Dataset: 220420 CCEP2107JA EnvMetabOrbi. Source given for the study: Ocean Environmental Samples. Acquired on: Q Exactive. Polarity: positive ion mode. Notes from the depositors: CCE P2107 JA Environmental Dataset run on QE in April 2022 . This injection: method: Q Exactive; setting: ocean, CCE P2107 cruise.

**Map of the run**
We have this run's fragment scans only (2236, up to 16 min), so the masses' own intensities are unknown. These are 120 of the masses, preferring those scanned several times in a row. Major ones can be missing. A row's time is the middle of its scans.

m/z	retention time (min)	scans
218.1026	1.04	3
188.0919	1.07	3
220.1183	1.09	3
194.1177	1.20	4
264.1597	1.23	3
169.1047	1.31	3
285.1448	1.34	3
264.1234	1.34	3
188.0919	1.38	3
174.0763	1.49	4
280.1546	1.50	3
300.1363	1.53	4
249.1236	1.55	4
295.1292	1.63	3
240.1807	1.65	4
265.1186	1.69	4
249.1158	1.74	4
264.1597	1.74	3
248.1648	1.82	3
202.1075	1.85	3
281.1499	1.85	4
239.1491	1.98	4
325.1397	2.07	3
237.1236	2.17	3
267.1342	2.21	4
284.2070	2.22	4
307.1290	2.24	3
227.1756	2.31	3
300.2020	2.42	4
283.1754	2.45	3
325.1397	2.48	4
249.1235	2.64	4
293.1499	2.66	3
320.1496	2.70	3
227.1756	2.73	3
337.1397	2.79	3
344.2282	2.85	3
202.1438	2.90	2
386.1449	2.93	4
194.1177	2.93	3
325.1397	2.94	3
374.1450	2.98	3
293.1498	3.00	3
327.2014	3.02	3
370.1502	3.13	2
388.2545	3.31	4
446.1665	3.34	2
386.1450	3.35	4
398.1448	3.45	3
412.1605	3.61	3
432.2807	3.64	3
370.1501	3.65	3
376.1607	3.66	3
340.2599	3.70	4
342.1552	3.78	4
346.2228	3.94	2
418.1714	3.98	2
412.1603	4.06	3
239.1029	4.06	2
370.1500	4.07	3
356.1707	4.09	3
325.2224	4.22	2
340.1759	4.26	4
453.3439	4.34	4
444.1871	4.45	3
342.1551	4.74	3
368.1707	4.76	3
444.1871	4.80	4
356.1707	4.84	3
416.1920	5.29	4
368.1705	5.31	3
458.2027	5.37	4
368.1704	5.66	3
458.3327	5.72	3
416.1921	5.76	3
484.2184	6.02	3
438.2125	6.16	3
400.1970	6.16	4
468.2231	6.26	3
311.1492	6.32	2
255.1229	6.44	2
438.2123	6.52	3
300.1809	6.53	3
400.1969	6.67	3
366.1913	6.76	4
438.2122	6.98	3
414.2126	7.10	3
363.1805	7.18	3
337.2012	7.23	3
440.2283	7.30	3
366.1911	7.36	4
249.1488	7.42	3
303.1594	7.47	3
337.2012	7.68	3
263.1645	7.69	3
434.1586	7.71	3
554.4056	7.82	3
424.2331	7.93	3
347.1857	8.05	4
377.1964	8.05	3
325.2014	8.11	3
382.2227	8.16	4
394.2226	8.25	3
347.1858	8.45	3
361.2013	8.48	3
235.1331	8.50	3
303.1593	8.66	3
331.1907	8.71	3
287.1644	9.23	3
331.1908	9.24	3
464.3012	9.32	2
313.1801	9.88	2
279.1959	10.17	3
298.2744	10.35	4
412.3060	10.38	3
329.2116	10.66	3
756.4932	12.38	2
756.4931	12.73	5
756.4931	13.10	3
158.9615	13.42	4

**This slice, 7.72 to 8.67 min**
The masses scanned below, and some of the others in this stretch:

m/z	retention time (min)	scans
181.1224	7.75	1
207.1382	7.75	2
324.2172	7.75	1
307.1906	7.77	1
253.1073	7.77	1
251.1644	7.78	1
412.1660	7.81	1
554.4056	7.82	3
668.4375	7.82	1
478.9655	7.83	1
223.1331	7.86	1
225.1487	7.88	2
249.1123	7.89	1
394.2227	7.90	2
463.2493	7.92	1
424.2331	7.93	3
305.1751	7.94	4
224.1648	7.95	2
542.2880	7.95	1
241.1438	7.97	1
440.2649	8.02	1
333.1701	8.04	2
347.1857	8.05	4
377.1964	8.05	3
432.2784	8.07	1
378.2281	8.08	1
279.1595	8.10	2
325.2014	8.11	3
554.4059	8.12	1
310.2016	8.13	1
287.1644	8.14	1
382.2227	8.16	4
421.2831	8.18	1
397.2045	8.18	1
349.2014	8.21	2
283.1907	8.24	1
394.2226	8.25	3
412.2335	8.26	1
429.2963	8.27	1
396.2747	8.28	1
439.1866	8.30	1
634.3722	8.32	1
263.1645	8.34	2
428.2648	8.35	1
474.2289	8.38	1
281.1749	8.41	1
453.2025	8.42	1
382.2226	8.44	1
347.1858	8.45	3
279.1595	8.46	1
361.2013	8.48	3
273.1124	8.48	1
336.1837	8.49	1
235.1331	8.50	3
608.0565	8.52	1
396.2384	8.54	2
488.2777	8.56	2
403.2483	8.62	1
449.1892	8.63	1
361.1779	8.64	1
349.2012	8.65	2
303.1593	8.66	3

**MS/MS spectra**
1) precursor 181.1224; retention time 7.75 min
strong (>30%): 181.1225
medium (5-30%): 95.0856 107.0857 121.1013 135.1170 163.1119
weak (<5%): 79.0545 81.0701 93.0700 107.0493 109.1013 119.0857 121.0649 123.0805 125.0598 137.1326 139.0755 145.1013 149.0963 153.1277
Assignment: Putatively Dihydroactinidiolide (C11H16O2, [M+H]+): CC1(C)CCCC2(C)OC(=O)C=C12.
Peak assignments:
79.0545 = C6H7+
81.0701 = C6H9+
93.0700 = C7H9+ loss of C4H8O2
95.0856 = C7H11+ loss of C4H6O2
107.0493 = C7H7O+ loss of C4H10O
107.0857 = C8H11+ loss of C3H6O2
109.1013 = C8H13+ loss of C3H4O2
119.0857 = C9H11+ loss of C2H6O2
121.0649 = C8H9O+ loss of C3H8O
121.1013 = C9H13+ loss of C2H4O2
123.0805 = C8H11O+ loss of C3H6O
125.0598 = C7H9O2+ loss of C4H8
135.1170 = C10H15+ loss of CH2O2
137.1326 = C10H17+ loss of CO2
139.0755 = C8H11O2+ loss of C3H6
153.1277 = C10H17O+ loss of CO
163.1119 = C11H15O+ loss of H2O
181.1225 = C11H17O2+ precursor

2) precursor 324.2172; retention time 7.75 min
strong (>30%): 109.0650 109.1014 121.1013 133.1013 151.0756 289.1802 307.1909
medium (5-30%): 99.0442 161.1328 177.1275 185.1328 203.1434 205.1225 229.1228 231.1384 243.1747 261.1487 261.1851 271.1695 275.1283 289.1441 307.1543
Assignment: Likely formula C18H26O4 ([M+NH4]+, ion C18H30NO4+).
Peak assignments:
99.0442 = C5H7O2+
109.0650 = C7H9O+
109.1014 = C8H13+
121.1013 = C9H13+
151.0756 = C9H11O2+
161.1328 = C12H17+
177.1275 = C12H17O+
203.1434 = C14H19O+
205.1225 = C13H17O2+
229.1228 = C15H17O2+
231.1384 = C15H19O2+
243.1747 = C17H23O+
261.1487 = C16H21O3+
261.1851 = C17H25O2+ loss of CH5NO2
271.1695 = C18H23O2+ loss of 2 H2O + NH3
289.1802 = C18H25O3+ loss of H2O + NH3
307.1909 = C18H27O4+ loss of NH3

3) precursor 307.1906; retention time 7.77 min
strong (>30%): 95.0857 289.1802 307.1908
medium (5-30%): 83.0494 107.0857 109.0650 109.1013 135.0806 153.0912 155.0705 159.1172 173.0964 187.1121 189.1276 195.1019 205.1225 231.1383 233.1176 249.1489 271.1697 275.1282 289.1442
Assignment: Appears at about the same time as scan 2, and together they fit one molecule, C18H26O4, as [M+NH4]+ there and [M+H]+ here. That would make the ion C18H27O4+.
Peak assignments:
83.0494 = C5H7O+
95.0857 = C7H11+
107.0857 = C8H11+
109.0650 = C7H9O+
109.1013 = C8H13+
135.0806 = C9H11O+
153.0912 = C9H13O2+
155.0705 = C8H11O3+
159.1172 = C12H15+
173.0964 = C12H13O+
187.1121 = C13H15O+
189.1276 = C13H17O+
195.1019 = C11H15O3+
205.1225 = C13H17O2+
231.1383 = C15H19O2+ loss of C3H8O2
233.1176 = C14H17O3+ loss of C4H10O
249.1489 = C15H21O3+ loss of C3H6O
271.1697 = C18H23O2+ loss of 2 H2O
289.1802 = C18H25O3+ loss of H2O
307.1908 = C18H27O4+ precursor

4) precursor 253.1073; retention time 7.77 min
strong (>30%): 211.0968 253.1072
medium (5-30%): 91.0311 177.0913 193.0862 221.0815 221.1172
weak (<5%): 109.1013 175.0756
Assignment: The ion is C13H17O5+.
Peak assignments:
109.1013 = C8H13+
175.0756 = C11H11O2+ loss of C2H6O3
177.0913 = C11H13O2+ loss of C2H4O3
193.0862 = C11H13O3+ loss of C2H4O2
211.0968 = C11H15O4+ loss of C2H2O
221.0815 = C12H13O4+ loss of CH4O
253.1072 = C13H17O5+ precursor

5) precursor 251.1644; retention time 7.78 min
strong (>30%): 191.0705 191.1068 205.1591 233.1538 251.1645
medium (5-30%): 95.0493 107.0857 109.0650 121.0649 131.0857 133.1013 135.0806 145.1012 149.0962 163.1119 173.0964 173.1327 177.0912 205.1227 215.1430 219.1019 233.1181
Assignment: Likely formula C15H22O3 ([M+H]+, ion C15H23O3+).
Peak assignments:
95.0493 = C6H7O+
107.0857 = C8H11+
109.0650 = C7H9O+
121.0649 = C8H9O+
131.0857 = C10H11+
135.0806 = C9H11O+
149.0962 = C10H13O+
163.1119 = C11H15O+ loss of C4H8O2
173.0964 = C12H13O+
173.1327 = C13H17+ loss of C2H6O3
177.0912 = C11H13O2+ loss of C4H10O
191.1068 = C12H15O2+ loss of C3H8O
205.1227 = C13H17O2+ loss of C2H6O
205.1591 = C14H21O+ loss of CH2O2
215.1430 = C15H19O+ loss of 2 H2O
233.1538 = C15H21O2+ loss of H2O
251.1645 = C15H23O3+ precursor

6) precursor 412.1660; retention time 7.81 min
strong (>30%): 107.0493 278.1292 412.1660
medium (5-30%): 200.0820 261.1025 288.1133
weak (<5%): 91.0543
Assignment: C25H21N3O3, seen as [M+H]+. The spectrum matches Coelenteramide, OC(Cc1ccc(O)cc1)=Nc1ncc(-c2ccc(O)cc2)nc1Cc1ccccc1 (MSI level 2).
Peak assignments:
91.0543 = C7H7+ benzyl/tropylium
107.0493 = C7H7O+ hydroxybenzyl
200.0820 = C11H10N3O+
261.1025 = C17H13N2O+ (*c1ncc(-c2ccc(O)cc2)nc1Cc1ccccc1)
278.1292 = C17H16N3O+
288.1133 = C18H14N3O+
412.1660 = C25H22N3O3+ precursor

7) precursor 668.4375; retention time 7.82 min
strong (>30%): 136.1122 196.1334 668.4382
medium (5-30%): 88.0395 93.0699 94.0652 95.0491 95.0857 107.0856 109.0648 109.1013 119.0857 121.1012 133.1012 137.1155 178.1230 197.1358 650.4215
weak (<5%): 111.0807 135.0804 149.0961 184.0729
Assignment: The ion is C36H62NO10+.
Peak assignments:
88.0395 = C3H6NO2+
93.0699 = C7H9+
94.0652 = C6H8N+
95.0491 = C6H7O+
95.0857 = C7H11+
107.0856 = C8H11+
109.0648 = C7H9O+
109.1013 = C8H13+
111.0807 = C7H11O+
119.0857 = C9H11+
121.1012 = C9H13+
135.0804 = C9H11O+
136.1122 = C9H14N+
149.0961 = C10H13O+
178.1230 = C11H16NO+
196.1334 = C11H18NO2+
668.4382 = C36H62NO10+ precursor

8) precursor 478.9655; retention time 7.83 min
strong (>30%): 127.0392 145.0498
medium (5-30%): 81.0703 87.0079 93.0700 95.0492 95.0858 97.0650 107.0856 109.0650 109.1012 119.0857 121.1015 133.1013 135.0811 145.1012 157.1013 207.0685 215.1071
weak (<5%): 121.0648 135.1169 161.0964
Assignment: Fragments with one fitting formula: 157.1013 C12H13+, 145.0498 C6H9O4+, 127.0392 C6H7O3+, 121.1015 C9H13+, 119.0857 C9H11+, 109.1012 C8H13+, 109.0650 C7H9O+, 107.0856 C8H11+, 97.0650 C6H9O+, 95.0858 C7H11+, 95.0492 C6H7O+, 93.0700 C7H9+, 87.0079 C3H3O3+, 81.0703 C6H9+.

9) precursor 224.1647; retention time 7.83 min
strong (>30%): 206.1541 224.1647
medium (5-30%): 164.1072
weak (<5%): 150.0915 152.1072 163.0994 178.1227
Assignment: Likely formula C13H21NO2 ([M+H]+, ion C13H22NO2+).
Peak assignments:
150.0915 = C9H12NO+ loss of C4H10O
152.1072 = C9H14NO+ loss of C4H8O
164.1072 = C10H14NO+ loss of C3H8O
178.1227 = C11H16NO+ loss of C2H6O
206.1541 = C13H20NO+ loss of H2O
224.1647 = C13H22NO2+ precursor

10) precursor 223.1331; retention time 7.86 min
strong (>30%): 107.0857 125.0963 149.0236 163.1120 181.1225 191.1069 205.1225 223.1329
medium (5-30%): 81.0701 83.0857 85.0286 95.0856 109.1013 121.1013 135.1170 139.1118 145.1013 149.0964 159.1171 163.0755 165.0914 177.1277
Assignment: The ion is C13H19O3+.
Peak assignments:
81.0701 = C6H9+
83.0857 = C6H11+
85.0286 = C4H5O2+
95.0856 = C7H11+
107.0857 = C8H11+
109.1013 = C8H13+
121.1013 = C9H13+
125.0963 = C8H13O+ loss of C5H6O2
135.1170 = C10H15+ loss of C3H4O3
139.1118 = C9H15O+ loss of C4H4O2
149.0964 = C10H13O+ loss of C3H6O2
159.1171 = C12H15+ loss of CH2O2 + H2O
163.0755 = C10H11O2+ loss of C3H8O
163.1120 = C11H15O+ loss of C2H4O2
165.0914 = C10H13O2+ loss of C3H6O
177.1277 = C12H17O+ loss of CH2O2
181.1225 = C11H17O2+ loss of C2H2O
191.1069 = C12H15O2+ loss of CH4O
205.1225 = C13H17O2+ loss of H2O
223.1329 = C13H19O3+ precursor

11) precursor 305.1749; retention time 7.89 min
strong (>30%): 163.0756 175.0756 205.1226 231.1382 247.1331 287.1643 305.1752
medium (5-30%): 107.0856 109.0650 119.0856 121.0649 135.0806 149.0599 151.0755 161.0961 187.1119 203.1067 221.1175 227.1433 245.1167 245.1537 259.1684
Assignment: The ion is C18H25O4+.
Peak assignments:
107.0856 = C8H11+
109.0650 = C7H9O+
119.0856 = C9H11+
121.0649 = C8H9O+
135.0806 = C9H11O+
149.0599 = C9H9O2+
151.0755 = C9H11O2+
161.0961 = C11H13O+
163.0756 = C10H11O2+
175.0756 = C11H11O2+
187.1119 = C13H15O+
203.1067 = C13H15O2+
205.1226 = C13H17O2+
221.1175 = C13H17O3+ loss of C5H8O
227.1433 = C16H19O+ loss of C2H6O3
231.1382 = C15H19O2+ loss of C3H6O2
245.1167 = C15H17O3+ loss of C3H8O
245.1537 = C16H21O2+ loss of C2H4O2
247.1331 = C15H19O3+ loss of C3H6O
287.1643 = C18H23O3+ loss of H2O
305.1752 = C18H25O4+ precursor

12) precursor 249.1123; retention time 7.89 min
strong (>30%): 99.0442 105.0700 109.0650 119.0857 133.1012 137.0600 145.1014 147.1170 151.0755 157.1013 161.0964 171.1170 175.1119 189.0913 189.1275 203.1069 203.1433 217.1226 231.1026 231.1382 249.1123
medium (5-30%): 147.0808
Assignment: The ion is C14H17O4+.
Peak assignments:
99.0442 = C5H7O2+
105.0700 = C8H9+
109.0650 = C7H9O+
119.0857 = C9H11+
137.0600 = C8H9O2+
147.0808 = C10H11O+
147.1170 = C11H15+
151.0755 = C9H11O2+ loss of C5H6O2
157.1013 = C12H13+ loss of C2H4O4
161.0964 = C11H13O+ loss of C3H4O3
171.1170 = C13H15+ loss of CH2O4
175.1119 = C12H15O+ loss of C2H2O3
189.0913 = C12H13O2+ loss of C2H4O2
203.1069 = C13H15O2+ loss of CH2O2
231.1026 = C14H15O3+ loss of H2O
249.1123 = C14H17O4+ precursor

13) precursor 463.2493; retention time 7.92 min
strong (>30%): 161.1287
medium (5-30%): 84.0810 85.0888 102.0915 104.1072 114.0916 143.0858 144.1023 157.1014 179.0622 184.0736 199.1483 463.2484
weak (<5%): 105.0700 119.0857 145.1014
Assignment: Fragments with one fitting formula: 161.1287 C7H17N2O2+, 157.1014 C12H13+, 144.1023 C7H14NO2+, 143.0858 C11H11+, 114.0916 C6H12NO+, 104.1072 C5H14NO+, 102.0915 C5H12NO+, 84.0810 C5H10N+.

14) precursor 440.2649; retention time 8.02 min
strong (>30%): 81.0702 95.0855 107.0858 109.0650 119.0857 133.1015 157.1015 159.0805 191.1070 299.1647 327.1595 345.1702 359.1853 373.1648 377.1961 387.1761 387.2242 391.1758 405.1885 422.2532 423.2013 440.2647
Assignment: The ion is C23H38NO7+.
Peak assignments:
81.0702 = C6H9+
95.0855 = C7H11+
107.0858 = C8H11+
109.0650 = C7H9O+
119.0857 = C9H11+
157.1015 = C12H13+
159.0805 = C11H11O+
191.1070 = C12H15O2+
327.1595 = C20H23O4+
345.1702 = C20H25O5+
359.1853 = C21H27O5+
377.1961 = C21H29O6+
422.2532 = C23H36NO6+ loss of H2O
440.2647 = C23H38NO7+ precursor

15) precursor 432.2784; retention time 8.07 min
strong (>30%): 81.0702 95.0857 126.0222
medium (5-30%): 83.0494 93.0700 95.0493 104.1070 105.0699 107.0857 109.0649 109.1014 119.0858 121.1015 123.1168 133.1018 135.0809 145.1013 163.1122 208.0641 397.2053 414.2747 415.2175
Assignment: Likely formula C22H41NO5S ([M+H]+, ion C22H42NO5S+).
Peak assignments:
81.0702 = C6H9+
83.0494 = C5H7O+
93.0700 = C7H9+
95.0493 = C6H7O+
95.0857 = C7H11+
104.1070 = C5H14NO+
105.0699 = C8H9+
107.0857 = C8H11+
109.0649 = C7H9O+
109.1014 = C8H13+
119.0858 = C9H11+
121.1015 = C9H13+
123.1168 = C9H15+
126.0222 = C2H8NO3S+
135.0809 = C9H11O+
163.1122 = C11H15O+
208.0641 = C7H14NO4S+

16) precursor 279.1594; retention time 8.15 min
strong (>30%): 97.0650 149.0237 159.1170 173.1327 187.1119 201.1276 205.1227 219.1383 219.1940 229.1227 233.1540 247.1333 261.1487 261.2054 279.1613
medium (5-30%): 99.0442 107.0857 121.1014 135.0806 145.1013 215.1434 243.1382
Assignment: Neutral losses: H2O to 261.1487, CH4O to 247.1333, CH2O2 to 233.1540, C2H4O2 to 219.1383. Fragments with one fitting formula: 173.1327 C13H17+, 159.1170 C12H15+, 135.0806 C9H11O+, 121.1014 C9H13+, 107.0857 C8H11+, 99.0442 C5H7O2+, 97.0650 C6H9O+.

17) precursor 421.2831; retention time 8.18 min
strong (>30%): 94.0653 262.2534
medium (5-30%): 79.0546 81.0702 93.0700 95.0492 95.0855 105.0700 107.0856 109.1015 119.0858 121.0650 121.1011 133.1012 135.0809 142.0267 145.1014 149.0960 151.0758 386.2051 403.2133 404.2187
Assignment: Likely formula C20H41N2O5P ([M+H]+, ion C20H42N2O5P+). A better scan would help confirm this.
Peak assignments:
79.0546 = C6H7+
81.0702 = C6H9+
93.0700 = C7H9+
94.0653 = C6H8N+
95.0492 = C6H7O+
95.0855 = C7H11+
105.0700 = C8H9+
107.0856 = C8H11+
109.1015 = C8H13+
119.0858 = C9H11+
121.0650 = C8H9O+
121.1011 = C9H13+
135.0809 = C9H11O+
142.0267 = C2H9NO4P+
149.0960 = C10H13O+
151.0758 = C9H11O2+
262.2534 = C18H32N+
Structure candidates for C20H41N2O5P [M+H]+, most likely first:
CCCCCCCCCC=CCCC=CC(O)C(N)COP(=O)(O)OCCN (in silico) (0.14)
none of these (0.86)

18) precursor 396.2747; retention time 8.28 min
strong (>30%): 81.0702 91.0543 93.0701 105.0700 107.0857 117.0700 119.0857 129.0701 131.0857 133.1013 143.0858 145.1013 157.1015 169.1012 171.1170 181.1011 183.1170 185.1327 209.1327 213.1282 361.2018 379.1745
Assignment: Likely formula C22H34O5 ([M+NH4]+, ion C22H38NO5+).
Peak assignments:
81.0702 = C6H9+
91.0543 = C7H7+
93.0701 = C7H9+
105.0700 = C8H9+
107.0857 = C8H11+
117.0700 = C9H9+
119.0857 = C9H11+
129.0701 = C10H9+
131.0857 = C10H11+
143.0858 = C11H11+
157.1015 = C12H13+
169.1012 = C13H13+
171.1170 = C13H15+
181.1011 = C14H13+
183.1170 = C14H15+
185.1327 = C14H17+
209.1327 = C16H17+
213.1282 = C15H17O+

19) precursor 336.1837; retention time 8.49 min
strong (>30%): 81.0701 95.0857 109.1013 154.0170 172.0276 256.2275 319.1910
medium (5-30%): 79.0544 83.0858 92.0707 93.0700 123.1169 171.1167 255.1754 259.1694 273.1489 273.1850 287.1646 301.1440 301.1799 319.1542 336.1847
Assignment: Ion formula probably C15H30NO5S+. The call may need more than this one scan.
Peak assignments:
79.0544 = C6H7+
81.0701 = C6H9+
83.0858 = C6H11+
92.0707 = C3H10NO2+
93.0700 = C7H9+
95.0857 = C7H11+
109.1013 = C8H13+
123.1169 = C9H15+
154.0170 = C3H8NO4S+
171.1167 = C13H15+
172.0276 = C3H10NO5S+
256.2275 = C15H30NO2+ loss of SO3
336.1847 = C15H30NO5S+ precursor

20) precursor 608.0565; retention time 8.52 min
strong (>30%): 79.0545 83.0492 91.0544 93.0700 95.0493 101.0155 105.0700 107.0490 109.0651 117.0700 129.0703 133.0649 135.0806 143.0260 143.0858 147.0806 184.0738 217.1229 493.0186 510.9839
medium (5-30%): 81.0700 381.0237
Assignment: Fragments with one fitting formula: 143.0858 C11H11+, 135.0806 C9H11O+, 129.0703 C10H9+, 117.0700 C9H9+, 109.0651 C7H9O+, 107.0490 C7H7O+, 105.0700 C8H9+, 95.0493 C6H7O+, 93.0700 C7H9+, 91.0544 C7H7+, 83.0492 C5H7O+, 81.0700 C6H9+, 79.0545 C6H7+.

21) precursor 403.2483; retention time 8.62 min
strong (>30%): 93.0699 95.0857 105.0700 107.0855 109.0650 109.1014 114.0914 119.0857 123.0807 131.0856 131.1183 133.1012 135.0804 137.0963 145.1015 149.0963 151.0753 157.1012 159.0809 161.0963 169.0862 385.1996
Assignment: The ion is C24H35O5+.
Peak assignments:
93.0699 = C7H9+
95.0857 = C7H11+
105.0700 = C8H9+
107.0855 = C8H11+
109.0650 = C7H9O+
109.1014 = C8H13+
119.0857 = C9H11+
123.0807 = C8H11O+
131.0856 = C10H11+
135.0804 = C9H11O+
137.0963 = C9H13O+
149.0963 = C10H13O+
151.0753 = C9H11O2+
157.1012 = C12H13+
159.0809 = C11H11O+
161.0963 = C11H13O+
169.0862 = C9H13O3+

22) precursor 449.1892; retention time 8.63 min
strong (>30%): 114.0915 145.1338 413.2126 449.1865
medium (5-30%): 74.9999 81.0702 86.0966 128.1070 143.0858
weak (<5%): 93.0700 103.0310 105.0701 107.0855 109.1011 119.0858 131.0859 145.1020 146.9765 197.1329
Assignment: Neutral losses: HCl to 413.2126. Fragments with one fitting formula: 145.1338 C7H17N2O+, 143.0858 C11H11+, 128.1070 C7H14NO+, 114.0915 C6H12NO+, 86.0966 C5H12N+, 81.0702 C6H9+.

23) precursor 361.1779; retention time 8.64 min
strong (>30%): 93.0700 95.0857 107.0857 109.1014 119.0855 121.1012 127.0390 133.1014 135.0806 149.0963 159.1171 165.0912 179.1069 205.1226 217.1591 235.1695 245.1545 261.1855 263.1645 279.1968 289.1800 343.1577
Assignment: Formula candidates: C17H30O6P+ 0.51; C22H26NaO3+ 0.15. If right, neutral C17H29O6P, [M+H]+. Assuming C17H30O6P+: assigned product ions: 263.1645 C16H23O3+, 261.1855 C17H25O2+, 245.1545 C16H21O2+, 235.1695 C15H23O2+, 217.1591 C15H21O+, 205.1226 C13H17O2+, 179.1069 C11H15O2+, 165.0912 C10H13O2+, 159.1171 C12H15+, 149.0963 C10H13O+, 135.0806 C9H11O+, 127.0390 C6H7O3+, 121.1012 C9H13+, 119.0855 C9H11+, 109.1014 C8H13+, 107.0857 C8H11+, 95.0857 C7H11+, 93.0700 C7H9+.

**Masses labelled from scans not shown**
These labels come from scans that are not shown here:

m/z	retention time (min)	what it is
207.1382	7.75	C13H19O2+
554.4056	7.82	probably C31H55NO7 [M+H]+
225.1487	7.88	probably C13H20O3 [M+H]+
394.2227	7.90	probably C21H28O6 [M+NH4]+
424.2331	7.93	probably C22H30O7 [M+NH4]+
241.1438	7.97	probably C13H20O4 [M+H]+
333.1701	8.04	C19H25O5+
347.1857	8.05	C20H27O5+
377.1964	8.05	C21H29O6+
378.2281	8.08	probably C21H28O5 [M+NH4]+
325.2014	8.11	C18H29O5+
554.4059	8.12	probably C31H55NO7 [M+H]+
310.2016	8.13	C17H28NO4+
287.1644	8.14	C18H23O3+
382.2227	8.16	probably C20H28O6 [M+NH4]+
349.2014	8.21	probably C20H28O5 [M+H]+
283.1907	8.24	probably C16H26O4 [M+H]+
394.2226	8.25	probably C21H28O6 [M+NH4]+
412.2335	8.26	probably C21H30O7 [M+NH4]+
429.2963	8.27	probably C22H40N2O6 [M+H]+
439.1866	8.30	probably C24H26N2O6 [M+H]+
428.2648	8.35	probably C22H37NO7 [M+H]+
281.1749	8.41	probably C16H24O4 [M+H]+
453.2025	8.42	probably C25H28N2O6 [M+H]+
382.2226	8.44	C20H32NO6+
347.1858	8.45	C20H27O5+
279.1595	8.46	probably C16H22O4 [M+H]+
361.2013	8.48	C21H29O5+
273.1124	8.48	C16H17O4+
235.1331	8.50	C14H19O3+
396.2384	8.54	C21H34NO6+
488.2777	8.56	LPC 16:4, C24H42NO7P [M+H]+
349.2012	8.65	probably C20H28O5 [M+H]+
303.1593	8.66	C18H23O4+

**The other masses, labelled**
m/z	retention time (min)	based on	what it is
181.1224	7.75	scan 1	putatively Dihydroactinidiolide, C11H16O2 [M+H]+
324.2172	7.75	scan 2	probably C18H26O4 [M+NH4]+
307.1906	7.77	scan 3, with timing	probably [M+H]+ of the molecule that gives 324.2172 (C18H26O4)
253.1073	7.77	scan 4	C13H17O5+
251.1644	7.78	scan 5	probably C15H22O3 [M+H]+
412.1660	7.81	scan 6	putatively Coelenteramide, C25H21N3O3 [M+H]+
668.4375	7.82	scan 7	C36H62NO10+
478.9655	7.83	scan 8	unknown
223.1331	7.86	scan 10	C13H19O3+
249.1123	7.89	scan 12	C14H17O4+
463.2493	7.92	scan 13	unknown
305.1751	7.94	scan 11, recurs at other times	C18H25O4+ (perhaps background, or a peak's tail)
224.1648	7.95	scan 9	probably C13H21NO2 [M+H]+
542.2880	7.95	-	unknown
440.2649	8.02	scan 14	C23H38NO7+
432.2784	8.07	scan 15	probably C22H41NO5S [M+H]+
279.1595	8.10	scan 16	unknown
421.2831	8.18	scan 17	probably C20H41N2O5P [M+H]+
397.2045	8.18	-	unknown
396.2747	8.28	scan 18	probably C22H34O5 [M+NH4]+
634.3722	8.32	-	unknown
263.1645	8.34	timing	probably [M+H-H2O]+ of the molecule that gives 281.1749 (C16H24O4)
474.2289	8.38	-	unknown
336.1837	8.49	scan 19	tentatively C15H30NO5S+
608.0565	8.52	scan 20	unknown
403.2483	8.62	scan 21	C24H35O5+
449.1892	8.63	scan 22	unknown
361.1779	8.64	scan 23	unknown

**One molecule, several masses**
- At 7.75 min, 2 masses probably come from one molecule, C18H26O4: 324.2172 [M+NH4]+ and 307.1906 [M+H]+.
- At 8.41 min, 2 masses probably come from one molecule, C16H24O4: 281.1749 [M+H]+ and 263.1645 [M+H-H2O]+.